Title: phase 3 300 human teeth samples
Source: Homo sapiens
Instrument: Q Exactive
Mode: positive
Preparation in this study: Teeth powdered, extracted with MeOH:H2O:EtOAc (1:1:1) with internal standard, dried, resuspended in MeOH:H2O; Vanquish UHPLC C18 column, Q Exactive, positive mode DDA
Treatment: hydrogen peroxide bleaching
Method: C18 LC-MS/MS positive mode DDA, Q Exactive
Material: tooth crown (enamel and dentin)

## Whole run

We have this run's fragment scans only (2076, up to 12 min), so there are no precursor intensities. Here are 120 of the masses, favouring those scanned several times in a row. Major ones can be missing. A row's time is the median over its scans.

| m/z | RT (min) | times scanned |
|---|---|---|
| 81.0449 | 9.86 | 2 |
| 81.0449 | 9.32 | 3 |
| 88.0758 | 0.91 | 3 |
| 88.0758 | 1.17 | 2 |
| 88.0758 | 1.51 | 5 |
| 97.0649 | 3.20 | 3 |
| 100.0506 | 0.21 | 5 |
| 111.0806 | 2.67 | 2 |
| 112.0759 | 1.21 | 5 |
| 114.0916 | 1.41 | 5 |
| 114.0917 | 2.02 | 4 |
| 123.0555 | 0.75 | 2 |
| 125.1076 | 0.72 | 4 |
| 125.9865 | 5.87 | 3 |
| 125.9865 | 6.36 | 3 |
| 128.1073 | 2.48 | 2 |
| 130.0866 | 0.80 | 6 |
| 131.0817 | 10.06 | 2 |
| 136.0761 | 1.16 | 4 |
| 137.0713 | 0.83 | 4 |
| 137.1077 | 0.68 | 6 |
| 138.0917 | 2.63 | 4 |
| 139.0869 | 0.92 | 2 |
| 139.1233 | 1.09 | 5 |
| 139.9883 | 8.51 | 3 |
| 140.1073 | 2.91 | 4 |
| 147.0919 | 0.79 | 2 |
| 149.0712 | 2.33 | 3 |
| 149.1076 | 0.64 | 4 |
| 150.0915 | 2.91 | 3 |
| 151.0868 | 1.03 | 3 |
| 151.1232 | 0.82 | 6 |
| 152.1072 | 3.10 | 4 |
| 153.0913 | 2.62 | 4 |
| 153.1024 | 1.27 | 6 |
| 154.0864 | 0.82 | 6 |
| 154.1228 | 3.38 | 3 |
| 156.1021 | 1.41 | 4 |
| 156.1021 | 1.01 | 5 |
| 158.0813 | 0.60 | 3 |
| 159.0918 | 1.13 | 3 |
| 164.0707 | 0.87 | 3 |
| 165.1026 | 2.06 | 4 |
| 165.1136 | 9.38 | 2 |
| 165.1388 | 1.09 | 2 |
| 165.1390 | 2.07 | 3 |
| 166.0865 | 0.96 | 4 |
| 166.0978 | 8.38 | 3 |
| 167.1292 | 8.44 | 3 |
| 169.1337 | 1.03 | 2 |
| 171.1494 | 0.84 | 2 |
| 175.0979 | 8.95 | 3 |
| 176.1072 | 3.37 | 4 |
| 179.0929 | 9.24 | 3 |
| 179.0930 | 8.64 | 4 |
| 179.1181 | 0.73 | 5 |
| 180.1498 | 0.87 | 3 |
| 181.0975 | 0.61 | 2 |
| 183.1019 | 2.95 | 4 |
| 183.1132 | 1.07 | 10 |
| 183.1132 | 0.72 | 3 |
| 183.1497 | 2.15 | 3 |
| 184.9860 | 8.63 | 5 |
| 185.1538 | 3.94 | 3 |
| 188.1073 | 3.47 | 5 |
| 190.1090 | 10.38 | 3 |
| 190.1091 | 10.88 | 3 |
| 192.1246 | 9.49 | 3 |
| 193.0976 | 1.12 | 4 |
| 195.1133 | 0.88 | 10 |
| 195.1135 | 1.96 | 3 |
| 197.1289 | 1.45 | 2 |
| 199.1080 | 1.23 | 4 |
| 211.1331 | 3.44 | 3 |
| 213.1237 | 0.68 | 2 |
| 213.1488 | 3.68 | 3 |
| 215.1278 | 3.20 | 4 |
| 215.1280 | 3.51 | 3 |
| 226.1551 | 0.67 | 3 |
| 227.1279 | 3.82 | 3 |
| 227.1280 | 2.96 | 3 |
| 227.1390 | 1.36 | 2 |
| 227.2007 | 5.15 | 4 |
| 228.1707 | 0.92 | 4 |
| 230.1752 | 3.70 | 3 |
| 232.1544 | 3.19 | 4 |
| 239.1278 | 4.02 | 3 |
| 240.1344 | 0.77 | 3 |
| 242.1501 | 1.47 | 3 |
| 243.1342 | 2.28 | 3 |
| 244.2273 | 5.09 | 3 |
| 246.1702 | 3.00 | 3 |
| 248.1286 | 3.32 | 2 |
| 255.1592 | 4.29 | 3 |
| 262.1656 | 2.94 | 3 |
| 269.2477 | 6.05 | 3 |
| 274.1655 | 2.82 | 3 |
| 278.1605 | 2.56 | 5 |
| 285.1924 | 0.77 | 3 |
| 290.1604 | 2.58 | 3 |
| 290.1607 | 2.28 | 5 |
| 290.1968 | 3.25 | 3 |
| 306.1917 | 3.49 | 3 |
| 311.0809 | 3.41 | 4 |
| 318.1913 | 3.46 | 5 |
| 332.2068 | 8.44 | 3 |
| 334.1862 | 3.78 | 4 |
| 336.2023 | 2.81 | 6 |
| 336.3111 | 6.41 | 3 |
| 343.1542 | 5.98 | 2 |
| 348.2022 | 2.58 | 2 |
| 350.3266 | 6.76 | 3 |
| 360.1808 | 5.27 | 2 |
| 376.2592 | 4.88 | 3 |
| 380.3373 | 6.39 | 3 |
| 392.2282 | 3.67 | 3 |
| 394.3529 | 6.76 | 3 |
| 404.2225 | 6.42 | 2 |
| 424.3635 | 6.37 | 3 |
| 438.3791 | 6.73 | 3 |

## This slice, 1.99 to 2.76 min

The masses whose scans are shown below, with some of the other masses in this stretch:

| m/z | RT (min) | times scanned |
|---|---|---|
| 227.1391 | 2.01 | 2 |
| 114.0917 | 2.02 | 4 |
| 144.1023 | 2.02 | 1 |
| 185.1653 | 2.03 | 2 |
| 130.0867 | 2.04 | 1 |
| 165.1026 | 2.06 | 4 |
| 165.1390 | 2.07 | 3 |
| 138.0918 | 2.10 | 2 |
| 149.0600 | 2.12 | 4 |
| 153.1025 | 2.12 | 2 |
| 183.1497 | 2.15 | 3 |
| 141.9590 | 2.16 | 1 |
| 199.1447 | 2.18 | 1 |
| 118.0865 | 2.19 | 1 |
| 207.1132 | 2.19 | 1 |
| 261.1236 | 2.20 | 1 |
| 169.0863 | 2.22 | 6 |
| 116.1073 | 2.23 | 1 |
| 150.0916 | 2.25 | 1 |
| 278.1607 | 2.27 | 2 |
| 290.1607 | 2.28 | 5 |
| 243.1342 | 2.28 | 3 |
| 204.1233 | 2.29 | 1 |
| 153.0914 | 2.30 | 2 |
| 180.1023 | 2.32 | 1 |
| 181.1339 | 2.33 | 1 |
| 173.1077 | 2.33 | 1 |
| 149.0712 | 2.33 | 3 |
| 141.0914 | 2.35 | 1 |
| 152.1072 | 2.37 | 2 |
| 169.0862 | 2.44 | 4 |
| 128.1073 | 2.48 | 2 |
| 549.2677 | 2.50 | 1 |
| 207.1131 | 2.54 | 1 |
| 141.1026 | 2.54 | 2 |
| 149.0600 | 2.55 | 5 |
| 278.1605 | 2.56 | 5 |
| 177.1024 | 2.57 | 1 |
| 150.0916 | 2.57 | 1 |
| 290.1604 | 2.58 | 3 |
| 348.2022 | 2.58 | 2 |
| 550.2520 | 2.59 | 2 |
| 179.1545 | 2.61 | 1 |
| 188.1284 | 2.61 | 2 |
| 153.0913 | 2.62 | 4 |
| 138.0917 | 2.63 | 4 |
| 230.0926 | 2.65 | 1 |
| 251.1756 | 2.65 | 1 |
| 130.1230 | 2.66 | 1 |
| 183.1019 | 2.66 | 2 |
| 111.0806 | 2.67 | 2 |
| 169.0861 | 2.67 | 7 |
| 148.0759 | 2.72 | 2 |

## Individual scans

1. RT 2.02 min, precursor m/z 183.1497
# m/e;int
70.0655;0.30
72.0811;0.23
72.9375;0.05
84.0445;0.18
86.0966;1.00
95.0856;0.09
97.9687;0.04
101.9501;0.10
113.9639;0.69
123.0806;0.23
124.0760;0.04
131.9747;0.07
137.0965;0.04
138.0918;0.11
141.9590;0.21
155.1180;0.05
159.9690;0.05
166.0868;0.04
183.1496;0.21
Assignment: Best ion formula, uncertain: C10H19N2O+. Estimated probability 0.87.
Annotated peaks:
  m/z 70.0655 C4H8N+
  m/z 72.0811 C4H10N+
  m/z 84.0445 C4H6NO+ loss of C6H13N
  m/z 86.0966 C5H12N+ loss of C5H7NO
  m/z 95.0856 C7H11+ loss of C3H8N2O
  m/z 123.0806 C8H11O+ loss of C2H8N2
  m/z 124.0760 C7H10NO+ loss of C3H9N
  m/z 138.0918 C8H12NO+ loss of C2H7N
  m/z 155.1180 C8H15N2O+ loss of C2H4
  m/z 183.1496 precursor

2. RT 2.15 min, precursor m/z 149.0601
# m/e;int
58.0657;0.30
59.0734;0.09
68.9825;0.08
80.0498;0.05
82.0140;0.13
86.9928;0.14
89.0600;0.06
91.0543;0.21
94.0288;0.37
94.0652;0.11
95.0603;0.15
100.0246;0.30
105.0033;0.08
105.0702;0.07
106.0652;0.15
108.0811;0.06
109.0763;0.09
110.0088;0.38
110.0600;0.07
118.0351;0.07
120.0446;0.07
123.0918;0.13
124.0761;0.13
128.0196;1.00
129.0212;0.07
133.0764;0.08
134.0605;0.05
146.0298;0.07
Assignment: Best ion formula, uncertain: C9H9O2+. This scan alone may not settle the call. Some main peaks are unassigned, so the spectrum may be mixed.

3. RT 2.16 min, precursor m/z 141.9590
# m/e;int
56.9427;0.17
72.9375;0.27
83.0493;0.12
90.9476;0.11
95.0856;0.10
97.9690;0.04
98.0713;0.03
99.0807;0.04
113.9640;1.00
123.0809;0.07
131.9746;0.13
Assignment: Reads as iron adduct ion (FeC3H4NO2+). Estimated probability 0.97.

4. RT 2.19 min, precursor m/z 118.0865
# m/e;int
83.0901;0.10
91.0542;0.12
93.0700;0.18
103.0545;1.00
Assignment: Best ion formula, uncertain: C5H12NO2+. Some main peaks are unassigned, so the spectrum may be mixed.

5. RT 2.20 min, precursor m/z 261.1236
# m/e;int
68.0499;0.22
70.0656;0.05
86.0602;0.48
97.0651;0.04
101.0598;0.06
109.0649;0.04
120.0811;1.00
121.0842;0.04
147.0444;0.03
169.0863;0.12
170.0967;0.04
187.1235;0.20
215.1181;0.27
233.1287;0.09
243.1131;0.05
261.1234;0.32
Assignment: [M+H]+ of C14H16N2O3; probably cyclo(-L-Phe-D-6-Hyp), O=C1C(Cc2ccccc2)N=C(O)C2(O)CCCN12 or a near isomer. Estimated probability 0.73. Likely class: Carboxylic acids and derivatives.
Annotated peaks:
  m/z 68.0499 C4H6N+
  m/z 70.0656 C4H8N+
  m/z 86.0602 C4H8NO+
  m/z 97.0651 C6H9O+
  m/z 101.0598 C5H9O2+
  m/z 109.0649 C7H9O+
  m/z 120.0811 C8H10N+
  m/z 169.0863 C9H13O3+ loss of C5H4N2
  m/z 170.0967 C12H12N+ loss of C2H5NO3
  m/z 187.1235 C12H15N2+ loss of C2H2O3
  m/z 215.1181 C13H15N2O+ loss of CH2O2
  m/z 233.1287 C13H17N2O2+ loss of CO
  m/z 243.1131 C14H15N2O2+ loss of H2O
  m/z 261.1234 precursor
Ranked candidates for C14H16N2O3 [M+H]+:
  cyclo(-L-Phe-D-6-Hyp), O=C1C(Cc2ccccc2)N=C(O)C2(O)CCCN12: 0.15
  cyclo(Phe-4-Hyp), O=C1C(Cc2ccccc2)N=C(O)C2CC(O)CN12: 0.15
  3S-hydroxylcyclo(S-Pro-S-Phe), O=C1NC(Cc2ccccc2)C(=O)N2C(O)CCC12: 0.08
  other: 0.62

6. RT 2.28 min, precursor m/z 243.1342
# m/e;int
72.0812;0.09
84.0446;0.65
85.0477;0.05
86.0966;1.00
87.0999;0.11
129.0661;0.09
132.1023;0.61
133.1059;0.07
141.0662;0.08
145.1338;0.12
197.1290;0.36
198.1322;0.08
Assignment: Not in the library, but it fragments like Pyroglutamylvaline (CC(C)C(NC(=O)C1CCC(=O)N1)C(=O)O) offset by +14.0157 = +CH2. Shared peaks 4, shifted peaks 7. So [M+H]+ of C11H18N2O4. Most simply one more CH2 (methylated form or homolog), position undetermined. The formula is firmer than the structure.
Annotated peaks:
  m/z 72.0812 C4H10N+
  m/z 84.0446 C4H6NO+
  m/z 86.0966 C5H12N+
  m/z 129.0661 C5H9N2O2+
  m/z 132.1023 C6H14NO2+
  m/z 197.1290 C10H17N2O2+ loss of CH2O2

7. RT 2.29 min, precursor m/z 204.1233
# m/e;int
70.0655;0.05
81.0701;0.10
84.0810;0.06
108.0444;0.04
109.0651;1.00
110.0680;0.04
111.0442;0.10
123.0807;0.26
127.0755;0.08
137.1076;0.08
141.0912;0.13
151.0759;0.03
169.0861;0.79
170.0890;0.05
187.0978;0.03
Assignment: Ion formula C9H18NO4+; adduct and structure open. Estimated probability 1.00.
Annotated peaks:
  m/z 81.0701 C6H9+
  m/z 109.0651 C7H9O+
  m/z 111.0442 C6H7O2+
  m/z 123.0807 C8H11O+
  m/z 127.0755 C7H11O2+ loss of C2H7NO2
  m/z 141.0912 C8H13O2+ loss of CH5NO2
  m/z 169.0861 C9H13O3+ loss of H2O + NH3

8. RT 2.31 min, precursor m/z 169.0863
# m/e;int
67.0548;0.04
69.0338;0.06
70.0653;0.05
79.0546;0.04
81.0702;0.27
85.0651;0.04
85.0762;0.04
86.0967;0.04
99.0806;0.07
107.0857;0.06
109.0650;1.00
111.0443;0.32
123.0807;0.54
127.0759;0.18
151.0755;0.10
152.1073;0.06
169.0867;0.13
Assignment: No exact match. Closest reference: 3-hydroxy-4,6-nonadienoic acid, CCC=CC=CC(O)CC(=O)O ([M+H-H2O]+ 153.0910), shifted by +15.9949 (+O). (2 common, 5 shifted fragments) That gives C9H13O3+. Treat the relationship as a lead only.
Annotated peaks:
  m/z 67.0548 C5H7+
  m/z 69.0338 C4H5O+
  m/z 79.0546 C6H7+ loss of C3H6O3
  m/z 81.0702 C6H9+ loss of C3H4O3
  m/z 107.0857 C8H11+ loss of CH2O3
  m/z 109.0650 C7H9O+ loss of C2H4O2
  m/z 111.0443 C6H7O2+ loss of C3H6O
  m/z 123.0807 C8H11O+ loss of CH2O2
  m/z 127.0759 C7H11O2+ loss of C2H2O
  m/z 151.0755 C9H11O2+ loss of H2O
  m/z 169.0867 precursor

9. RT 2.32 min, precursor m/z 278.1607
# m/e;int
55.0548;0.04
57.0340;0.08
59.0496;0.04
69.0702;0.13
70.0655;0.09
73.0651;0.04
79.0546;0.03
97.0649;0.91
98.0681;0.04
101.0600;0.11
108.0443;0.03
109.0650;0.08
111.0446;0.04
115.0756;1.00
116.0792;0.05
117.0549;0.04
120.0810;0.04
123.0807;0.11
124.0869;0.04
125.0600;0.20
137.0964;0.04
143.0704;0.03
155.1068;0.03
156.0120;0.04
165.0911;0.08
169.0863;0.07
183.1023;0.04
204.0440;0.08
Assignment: C12H24NO6+; most likely C12H20O6 as [M+NH4]+. No structure assigned. Estimated probability 0.91.
Annotated peaks:
  m/z 55.0548 C4H7+
  m/z 57.0340 C3H5O+
  m/z 69.0702 C5H9+
  m/z 97.0649 C6H9O+
  m/z 101.0600 C5H9O2+
  m/z 109.0650 C7H9O+
  m/z 111.0446 C6H7O2+
  m/z 115.0756 C6H11O2+
  m/z 123.0807 C8H11O+
  m/z 125.0600 C7H9O2+
  m/z 137.0964 C9H13O+
  m/z 165.0911 C10H13O2+
  m/z 169.0863 C9H13O3+

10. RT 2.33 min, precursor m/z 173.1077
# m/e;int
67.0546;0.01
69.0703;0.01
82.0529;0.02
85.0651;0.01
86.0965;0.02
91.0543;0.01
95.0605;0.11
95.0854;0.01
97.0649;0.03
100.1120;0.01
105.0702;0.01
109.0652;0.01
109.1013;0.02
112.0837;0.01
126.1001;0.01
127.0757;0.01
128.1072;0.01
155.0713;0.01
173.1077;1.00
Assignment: Ion formula C11H13N2+; adduct and structure open. Estimated probability 0.96.
Annotated peaks:
  m/z 67.0546 C5H7+
  m/z 69.0703 C5H9+
  m/z 91.0543 C7H7+ loss of C4H6N2
  m/z 95.0605 C5H7N2+ loss of C6H6
  m/z 95.0854 C7H11+ loss of C4H2N2
  m/z 105.0702 C8H9+ loss of C3H4N2
  m/z 173.1077 precursor

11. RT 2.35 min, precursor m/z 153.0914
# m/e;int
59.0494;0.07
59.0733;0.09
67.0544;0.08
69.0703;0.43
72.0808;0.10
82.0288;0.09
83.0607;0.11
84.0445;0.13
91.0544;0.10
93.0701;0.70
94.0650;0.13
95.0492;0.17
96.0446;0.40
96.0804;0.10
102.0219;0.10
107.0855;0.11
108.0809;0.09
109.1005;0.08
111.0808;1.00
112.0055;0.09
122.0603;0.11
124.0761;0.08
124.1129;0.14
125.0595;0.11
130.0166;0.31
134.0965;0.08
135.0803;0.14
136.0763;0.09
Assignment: Ion formula C9H13O2+; adduct and structure open. Estimated probability 1.00.
Annotated peaks:
  m/z 59.0494 C3H7O+ loss of C6H6O
  m/z 67.0544 C5H7+ loss of C4H6O2
  m/z 69.0703 C5H9+ loss of C4H4O2
  m/z 91.0544 C7H7+ loss of C2H6O2
  m/z 93.0701 C7H9+ loss of C2H4O2
  m/z 95.0492 C6H7O+ loss of C3H6O
  m/z 107.0855 C8H11+ loss of CH2O2
  m/z 109.1005 C8H13+ loss of CO2
  m/z 111.0808 C7H11O+ loss of C2H2O
  m/z 125.0595 C7H9O2+ loss of C2H4
  m/z 135.0803 C9H11O+ loss of H2O

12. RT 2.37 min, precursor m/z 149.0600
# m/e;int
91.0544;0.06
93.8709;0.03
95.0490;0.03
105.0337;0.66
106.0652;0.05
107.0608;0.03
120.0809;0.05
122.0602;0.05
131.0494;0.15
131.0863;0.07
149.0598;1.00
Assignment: C9H9O2+; most likely C9H8O2 as [M+H]+. No structure assigned. Estimated probability 0.98.
Annotated peaks:
  m/z 91.0544 C7H7+ loss of C2H2O2
  m/z 95.0490 C6H7O+ loss of C3H2O
  m/z 105.0337 C7H5O+ loss of C2H4O
  m/z 131.0494 C9H7O+ loss of H2O
  m/z 149.0598 precursor
Ranked candidates for C9H8O2 [M+H]+:
  Vinyl benzoate, C=COC(=O)c1ccccc1: 0.11
  Cinnamic acid, O=C(O)C=Cc1ccccc1: 0.08
  other: 0.81

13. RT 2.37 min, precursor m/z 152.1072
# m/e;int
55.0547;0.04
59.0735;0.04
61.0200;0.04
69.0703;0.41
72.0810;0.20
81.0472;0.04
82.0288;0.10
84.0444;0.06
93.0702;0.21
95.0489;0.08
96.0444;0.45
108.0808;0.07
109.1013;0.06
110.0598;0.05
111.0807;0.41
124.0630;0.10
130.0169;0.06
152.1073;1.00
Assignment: Ion formula C9H14NO+; adduct and structure open. Estimated probability 0.98.
Annotated peaks:
  m/z 55.0547 C4H7+ loss of C5H7NO
  m/z 69.0703 C5H9+ loss of C4H5NO
  m/z 72.0810 C4H10N+ loss of C5H4O
  m/z 82.0288 C4H4NO+ loss of C5H10
  m/z 84.0444 C4H6NO+ loss of C5H8
  m/z 93.0702 C7H9+ loss of C2H5NO
  m/z 95.0489 C6H7O+ loss of C3H7N
  m/z 96.0444 C5H6NO+ loss of C4H8
  m/z 108.0808 C7H10N+ loss of C2H4O
  m/z 109.1013 C8H13+ loss of HNCO
  m/z 110.0598 C6H8NO+ loss of C3H6
  m/z 111.0807 C7H11O+ loss of C2H3N
  m/z 152.1073 precursor

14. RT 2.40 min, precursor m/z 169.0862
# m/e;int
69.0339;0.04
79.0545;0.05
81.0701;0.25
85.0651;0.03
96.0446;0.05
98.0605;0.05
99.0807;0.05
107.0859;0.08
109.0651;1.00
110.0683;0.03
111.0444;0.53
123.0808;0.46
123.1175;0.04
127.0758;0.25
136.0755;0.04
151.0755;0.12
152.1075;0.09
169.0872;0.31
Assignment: Ion formula C9H13O3+; adduct and structure open. Estimated probability 1.00.
Annotated peaks:
  m/z 79.0545 C6H7+ loss of C3H6O3
  m/z 81.0701 C6H9+ loss of C3H4O3
  m/z 99.0807 C6H11O+ loss of C3H2O2
  m/z 107.0859 C8H11+ loss of CH2O3
  m/z 109.0651 C7H9O+ loss of C2H4O2
  m/z 111.0444 C6H7O2+ loss of C3H6O
  m/z 123.0808 C8H11O+ loss of CH2O2
  m/z 127.0758 C7H11O2+ loss of C2H2O
  m/z 151.0755 C9H11O2+ loss of H2O
  m/z 169.0872 precursor

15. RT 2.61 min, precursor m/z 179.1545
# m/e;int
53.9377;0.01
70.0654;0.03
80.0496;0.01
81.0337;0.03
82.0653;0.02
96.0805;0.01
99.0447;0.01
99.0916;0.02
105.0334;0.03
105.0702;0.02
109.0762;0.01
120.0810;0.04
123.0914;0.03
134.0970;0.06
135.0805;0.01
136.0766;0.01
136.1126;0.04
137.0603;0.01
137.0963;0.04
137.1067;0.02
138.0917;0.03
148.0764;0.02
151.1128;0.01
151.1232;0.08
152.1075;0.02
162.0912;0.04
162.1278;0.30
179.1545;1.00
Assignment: C11H19N2+; most likely C11H18N2 as [M+H]+. No structure assigned. Estimated probability 0.84.
Annotated peaks:
  m/z 70.0654 C4H8N+
  m/z 82.0653 C5H8N+ loss of C6H11N
  m/z 99.0916 C5H11N2+ loss of C6H8
  m/z 105.0702 C8H9+ loss of C3H10N2
  m/z 109.0762 C6H9N2+ loss of C5H10
  m/z 120.0810 C8H10N+ loss of C3H9N
  m/z 123.0914 C7H11N2+ loss of C4H8
  m/z 134.0970 C9H12N+ loss of C2H7N
  m/z 136.1126 C9H14N+ loss of C2H5N
  m/z 137.1067 C8H13N2+ loss of C3H6
  m/z 151.1232 C9H15N2+ loss of C2H4
  m/z 162.1278 C11H16N+ loss of NH3
  m/z 179.1545 precursor

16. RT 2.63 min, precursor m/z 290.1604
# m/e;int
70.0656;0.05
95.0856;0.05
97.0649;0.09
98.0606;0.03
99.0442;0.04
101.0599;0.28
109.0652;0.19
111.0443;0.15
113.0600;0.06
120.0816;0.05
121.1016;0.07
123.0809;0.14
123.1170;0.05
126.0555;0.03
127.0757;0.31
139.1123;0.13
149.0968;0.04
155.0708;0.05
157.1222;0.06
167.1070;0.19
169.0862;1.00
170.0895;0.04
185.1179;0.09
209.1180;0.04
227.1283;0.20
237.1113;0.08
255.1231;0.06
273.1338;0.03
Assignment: Ion formula C13H24NO6+; adduct and structure open. Estimated probability 0.99.
Annotated peaks:
  m/z 95.0856 C7H11+
  m/z 97.0649 C6H9O+
  m/z 101.0599 C5H9O2+
  m/z 109.0652 C7H9O+
  m/z 111.0443 C6H7O2+
  m/z 113.0600 C6H9O2+
  m/z 121.1016 C9H13+
  m/z 123.0809 C8H11O+
  m/z 123.1170 C9H15+
  m/z 127.0757 C7H11O2+
  m/z 139.1123 C9H15O+
  m/z 155.0708 C8H11O3+
  m/z 157.1222 C9H17O2+
  m/z 167.1070 C10H15O2+
  m/z 169.0862 C9H13O3+
  m/z 185.1179 C10H17O3+
  m/z 227.1283 C12H19O4+ loss of CH5NO2
  m/z 255.1231 C13H19O5+ loss of H2O + NH3

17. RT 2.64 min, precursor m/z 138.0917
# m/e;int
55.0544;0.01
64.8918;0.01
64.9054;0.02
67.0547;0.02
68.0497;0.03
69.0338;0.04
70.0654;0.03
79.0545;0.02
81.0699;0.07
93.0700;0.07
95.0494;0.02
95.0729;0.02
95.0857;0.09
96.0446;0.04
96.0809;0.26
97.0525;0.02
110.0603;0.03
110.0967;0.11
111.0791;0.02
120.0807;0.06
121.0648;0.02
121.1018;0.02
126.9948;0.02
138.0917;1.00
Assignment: Ion formula C8H12NO+; adduct and structure open. Estimated probability 0.99.
Annotated peaks:
  m/z 55.0544 C4H7+ loss of C4H5NO
  m/z 67.0547 C5H7+ loss of C3H5NO
  m/z 68.0497 C4H6N+ loss of C4H6O
  m/z 69.0338 C4H5O+ loss of C4H7N
  m/z 70.0654 C4H8N+ loss of C4H4O
  m/z 79.0545 C6H7+ loss of C2H5NO
  m/z 81.0699 C6H9+ loss of C2H3NO
  m/z 93.0700 C7H9+ loss of CH3NO
  m/z 95.0494 C6H7O+ loss of C2H5N
  m/z 95.0857 C7H11+ loss of HNCO
  m/z 96.0446 C5H6NO+ loss of C3H6
  m/z 96.0809 C6H10N+ loss of C2H2O
  m/z 110.0603 C6H8NO+ loss of C2H4
  m/z 110.0967 C7H12N+ loss of CO
  m/z 120.0807 C8H10N+ loss of H2O
  m/z 121.0648 C8H9O+ loss of NH3
  m/z 138.0917 precursor

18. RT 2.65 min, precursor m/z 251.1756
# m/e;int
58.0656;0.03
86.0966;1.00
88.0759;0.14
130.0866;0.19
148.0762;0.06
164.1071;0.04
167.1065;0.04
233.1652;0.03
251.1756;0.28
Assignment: Lidocaine-N-Oxide, C14H22N2O2, [M+H]+, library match (level 2). SMILES c1(NC(=O)C[N+]([O-])(CC)CC)c(C)cccc1C Isomers are not excluded. Compound class: Organic acids and derivatives > Carboxylic acids and derivatives.
Annotated peaks:
  m/z 58.0656 C3H8N+
  m/z 86.0966 C5H12N+
  m/z 88.0759 C4H10NO+
  m/z 130.0866 C6H12NO2+
  m/z 148.0762 C9H10NO+
  m/z 164.1071 C10H14NO+ loss of C4H9NO
  m/z 233.1652 C14H21N2O+ loss of H2O
  m/z 251.1756 precursor

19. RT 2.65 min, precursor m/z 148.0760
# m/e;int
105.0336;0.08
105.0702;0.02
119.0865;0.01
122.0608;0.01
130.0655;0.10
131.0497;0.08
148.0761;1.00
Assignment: Ion formula C9H10NO+; adduct and structure open. Estimated probability 1.00.
Annotated peaks:
  m/z 105.0336 C7H5O+ loss of C2H5N
  m/z 105.0702 C8H9+ loss of HNCO
  m/z 122.0608 C7H8NO+ loss of C2H2
  m/z 130.0655 C9H8N+ loss of H2O
  m/z 131.0497 C9H7O+ loss of NH3
  m/z 148.0761 precursor

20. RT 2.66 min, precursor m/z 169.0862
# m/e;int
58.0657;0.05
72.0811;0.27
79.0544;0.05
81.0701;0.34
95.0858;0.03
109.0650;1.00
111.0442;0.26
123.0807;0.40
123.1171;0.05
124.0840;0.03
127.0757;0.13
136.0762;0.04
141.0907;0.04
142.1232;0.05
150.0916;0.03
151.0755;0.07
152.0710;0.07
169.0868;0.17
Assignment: Ion formula C9H13O3+; adduct and structure open. Estimated probability 1.00.
Annotated peaks:
  m/z 79.0544 C6H7+ loss of C3H6O3
  m/z 81.0701 C6H9+ loss of C3H4O3
  m/z 109.0650 C7H9O+ loss of C2H4O2
  m/z 111.0442 C6H7O2+ loss of C3H6O
  m/z 123.0807 C8H11O+ loss of CH2O2
  m/z 127.0757 C7H11O2+ loss of C2H2O
  m/z 151.0755 C9H11O2+ loss of H2O
  m/z 169.0868 precursor

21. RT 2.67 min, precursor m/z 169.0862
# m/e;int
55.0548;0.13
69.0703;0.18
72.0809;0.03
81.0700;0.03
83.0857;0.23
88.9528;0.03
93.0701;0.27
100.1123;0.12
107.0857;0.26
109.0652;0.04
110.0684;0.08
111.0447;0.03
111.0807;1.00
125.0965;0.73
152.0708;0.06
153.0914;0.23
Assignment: Ion formula C9H13O3+; adduct and structure open. Estimated probability 1.00.
Annotated peaks:
  m/z 55.0548 C4H7+
  m/z 69.0703 C5H9+
  m/z 83.0857 C6H11+ loss of C3H2O3
  m/z 93.0701 C7H9+ loss of C2H4O3
  m/z 107.0857 C8H11+ loss of CH2O3
  m/z 109.0652 C7H9O+ loss of C2H4O2
  m/z 111.0807 C7H11O+ loss of C2H2O2
  m/z 125.0965 C8H13O+ loss of CO2

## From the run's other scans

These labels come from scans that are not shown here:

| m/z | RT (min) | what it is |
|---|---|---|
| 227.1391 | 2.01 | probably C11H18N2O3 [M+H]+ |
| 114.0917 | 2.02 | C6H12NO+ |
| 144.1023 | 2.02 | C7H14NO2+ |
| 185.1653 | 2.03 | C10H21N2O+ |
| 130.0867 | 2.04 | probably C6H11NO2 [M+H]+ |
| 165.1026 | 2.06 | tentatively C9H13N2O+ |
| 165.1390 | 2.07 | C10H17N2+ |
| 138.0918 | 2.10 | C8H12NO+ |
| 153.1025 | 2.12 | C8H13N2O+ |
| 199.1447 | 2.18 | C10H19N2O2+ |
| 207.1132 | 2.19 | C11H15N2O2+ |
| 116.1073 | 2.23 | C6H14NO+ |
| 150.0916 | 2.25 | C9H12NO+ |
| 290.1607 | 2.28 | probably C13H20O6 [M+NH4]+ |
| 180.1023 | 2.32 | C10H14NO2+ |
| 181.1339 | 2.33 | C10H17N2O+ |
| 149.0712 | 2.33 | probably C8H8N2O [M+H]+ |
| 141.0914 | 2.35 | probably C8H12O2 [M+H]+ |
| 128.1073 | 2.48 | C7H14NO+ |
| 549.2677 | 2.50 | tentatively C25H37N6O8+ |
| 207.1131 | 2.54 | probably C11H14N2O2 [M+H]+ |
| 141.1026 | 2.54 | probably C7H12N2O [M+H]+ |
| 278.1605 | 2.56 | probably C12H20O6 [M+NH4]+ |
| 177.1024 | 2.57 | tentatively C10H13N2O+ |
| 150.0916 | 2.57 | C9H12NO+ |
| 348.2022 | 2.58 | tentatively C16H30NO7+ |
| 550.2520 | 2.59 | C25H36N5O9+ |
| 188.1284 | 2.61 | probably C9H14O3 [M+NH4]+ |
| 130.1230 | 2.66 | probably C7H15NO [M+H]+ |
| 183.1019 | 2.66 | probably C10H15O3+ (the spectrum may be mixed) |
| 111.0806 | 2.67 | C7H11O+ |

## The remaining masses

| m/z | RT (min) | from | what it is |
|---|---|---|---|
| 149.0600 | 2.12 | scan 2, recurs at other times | tentatively C9H9O2+ (the spectrum may be mixed) (perhaps background, or a peak's tail) |
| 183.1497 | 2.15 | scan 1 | tentatively C10H19N2O+ |
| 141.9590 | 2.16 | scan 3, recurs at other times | probably an iron adduct ion (perhaps background, or a peak's tail) |
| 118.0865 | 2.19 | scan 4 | tentatively C5H12NO2+ (the spectrum may be mixed) |
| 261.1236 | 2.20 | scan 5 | likely cyclo(-L-Phe-D-6-Hyp) or an isomer, C14H16N2O3 [M+H]+ |
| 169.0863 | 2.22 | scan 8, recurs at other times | C9H13O3+ (perhaps background, or a peak's tail) |
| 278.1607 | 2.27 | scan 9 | probably C12H20O6 [M+NH4]+ |
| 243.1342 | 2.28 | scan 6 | probably C11H18N2O4 [M+H]+ |
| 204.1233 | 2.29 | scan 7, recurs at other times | C9H18NO4+ (perhaps background, or a peak's tail) |
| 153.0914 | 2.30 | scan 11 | C9H13O2+ |
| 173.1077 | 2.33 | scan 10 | C11H13N2+ |
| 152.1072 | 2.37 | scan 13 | C9H14NO+ |
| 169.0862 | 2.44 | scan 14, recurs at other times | C9H13O3+ (perhaps background, or a peak's tail) |
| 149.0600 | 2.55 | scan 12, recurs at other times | probably C9H8O2 [M+H]+ (perhaps background, or a peak's tail) |
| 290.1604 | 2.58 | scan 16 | C13H24NO6+ |
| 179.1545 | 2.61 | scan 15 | probably C11H18N2 [M+H]+ |
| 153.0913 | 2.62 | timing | probably [M+H-H2O]+ of the molecule that gives 188.1284 (C9H14O3) |
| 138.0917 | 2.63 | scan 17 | C8H12NO+ |
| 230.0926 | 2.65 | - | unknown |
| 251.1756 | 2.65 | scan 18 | putatively Lidocaine-N-Oxide, C14H22N2O2 [M+H]+ |
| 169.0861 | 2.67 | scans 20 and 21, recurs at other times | C9H13O3+ (perhaps background, or a peak's tail) |
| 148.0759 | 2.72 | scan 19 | C9H10NO+ |

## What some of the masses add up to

- At 2.61 min, 2 masses probably come from one molecule, C9H14O3: 188.1284 [M+NH4]+ and 153.0913 [M+H-H2O]+.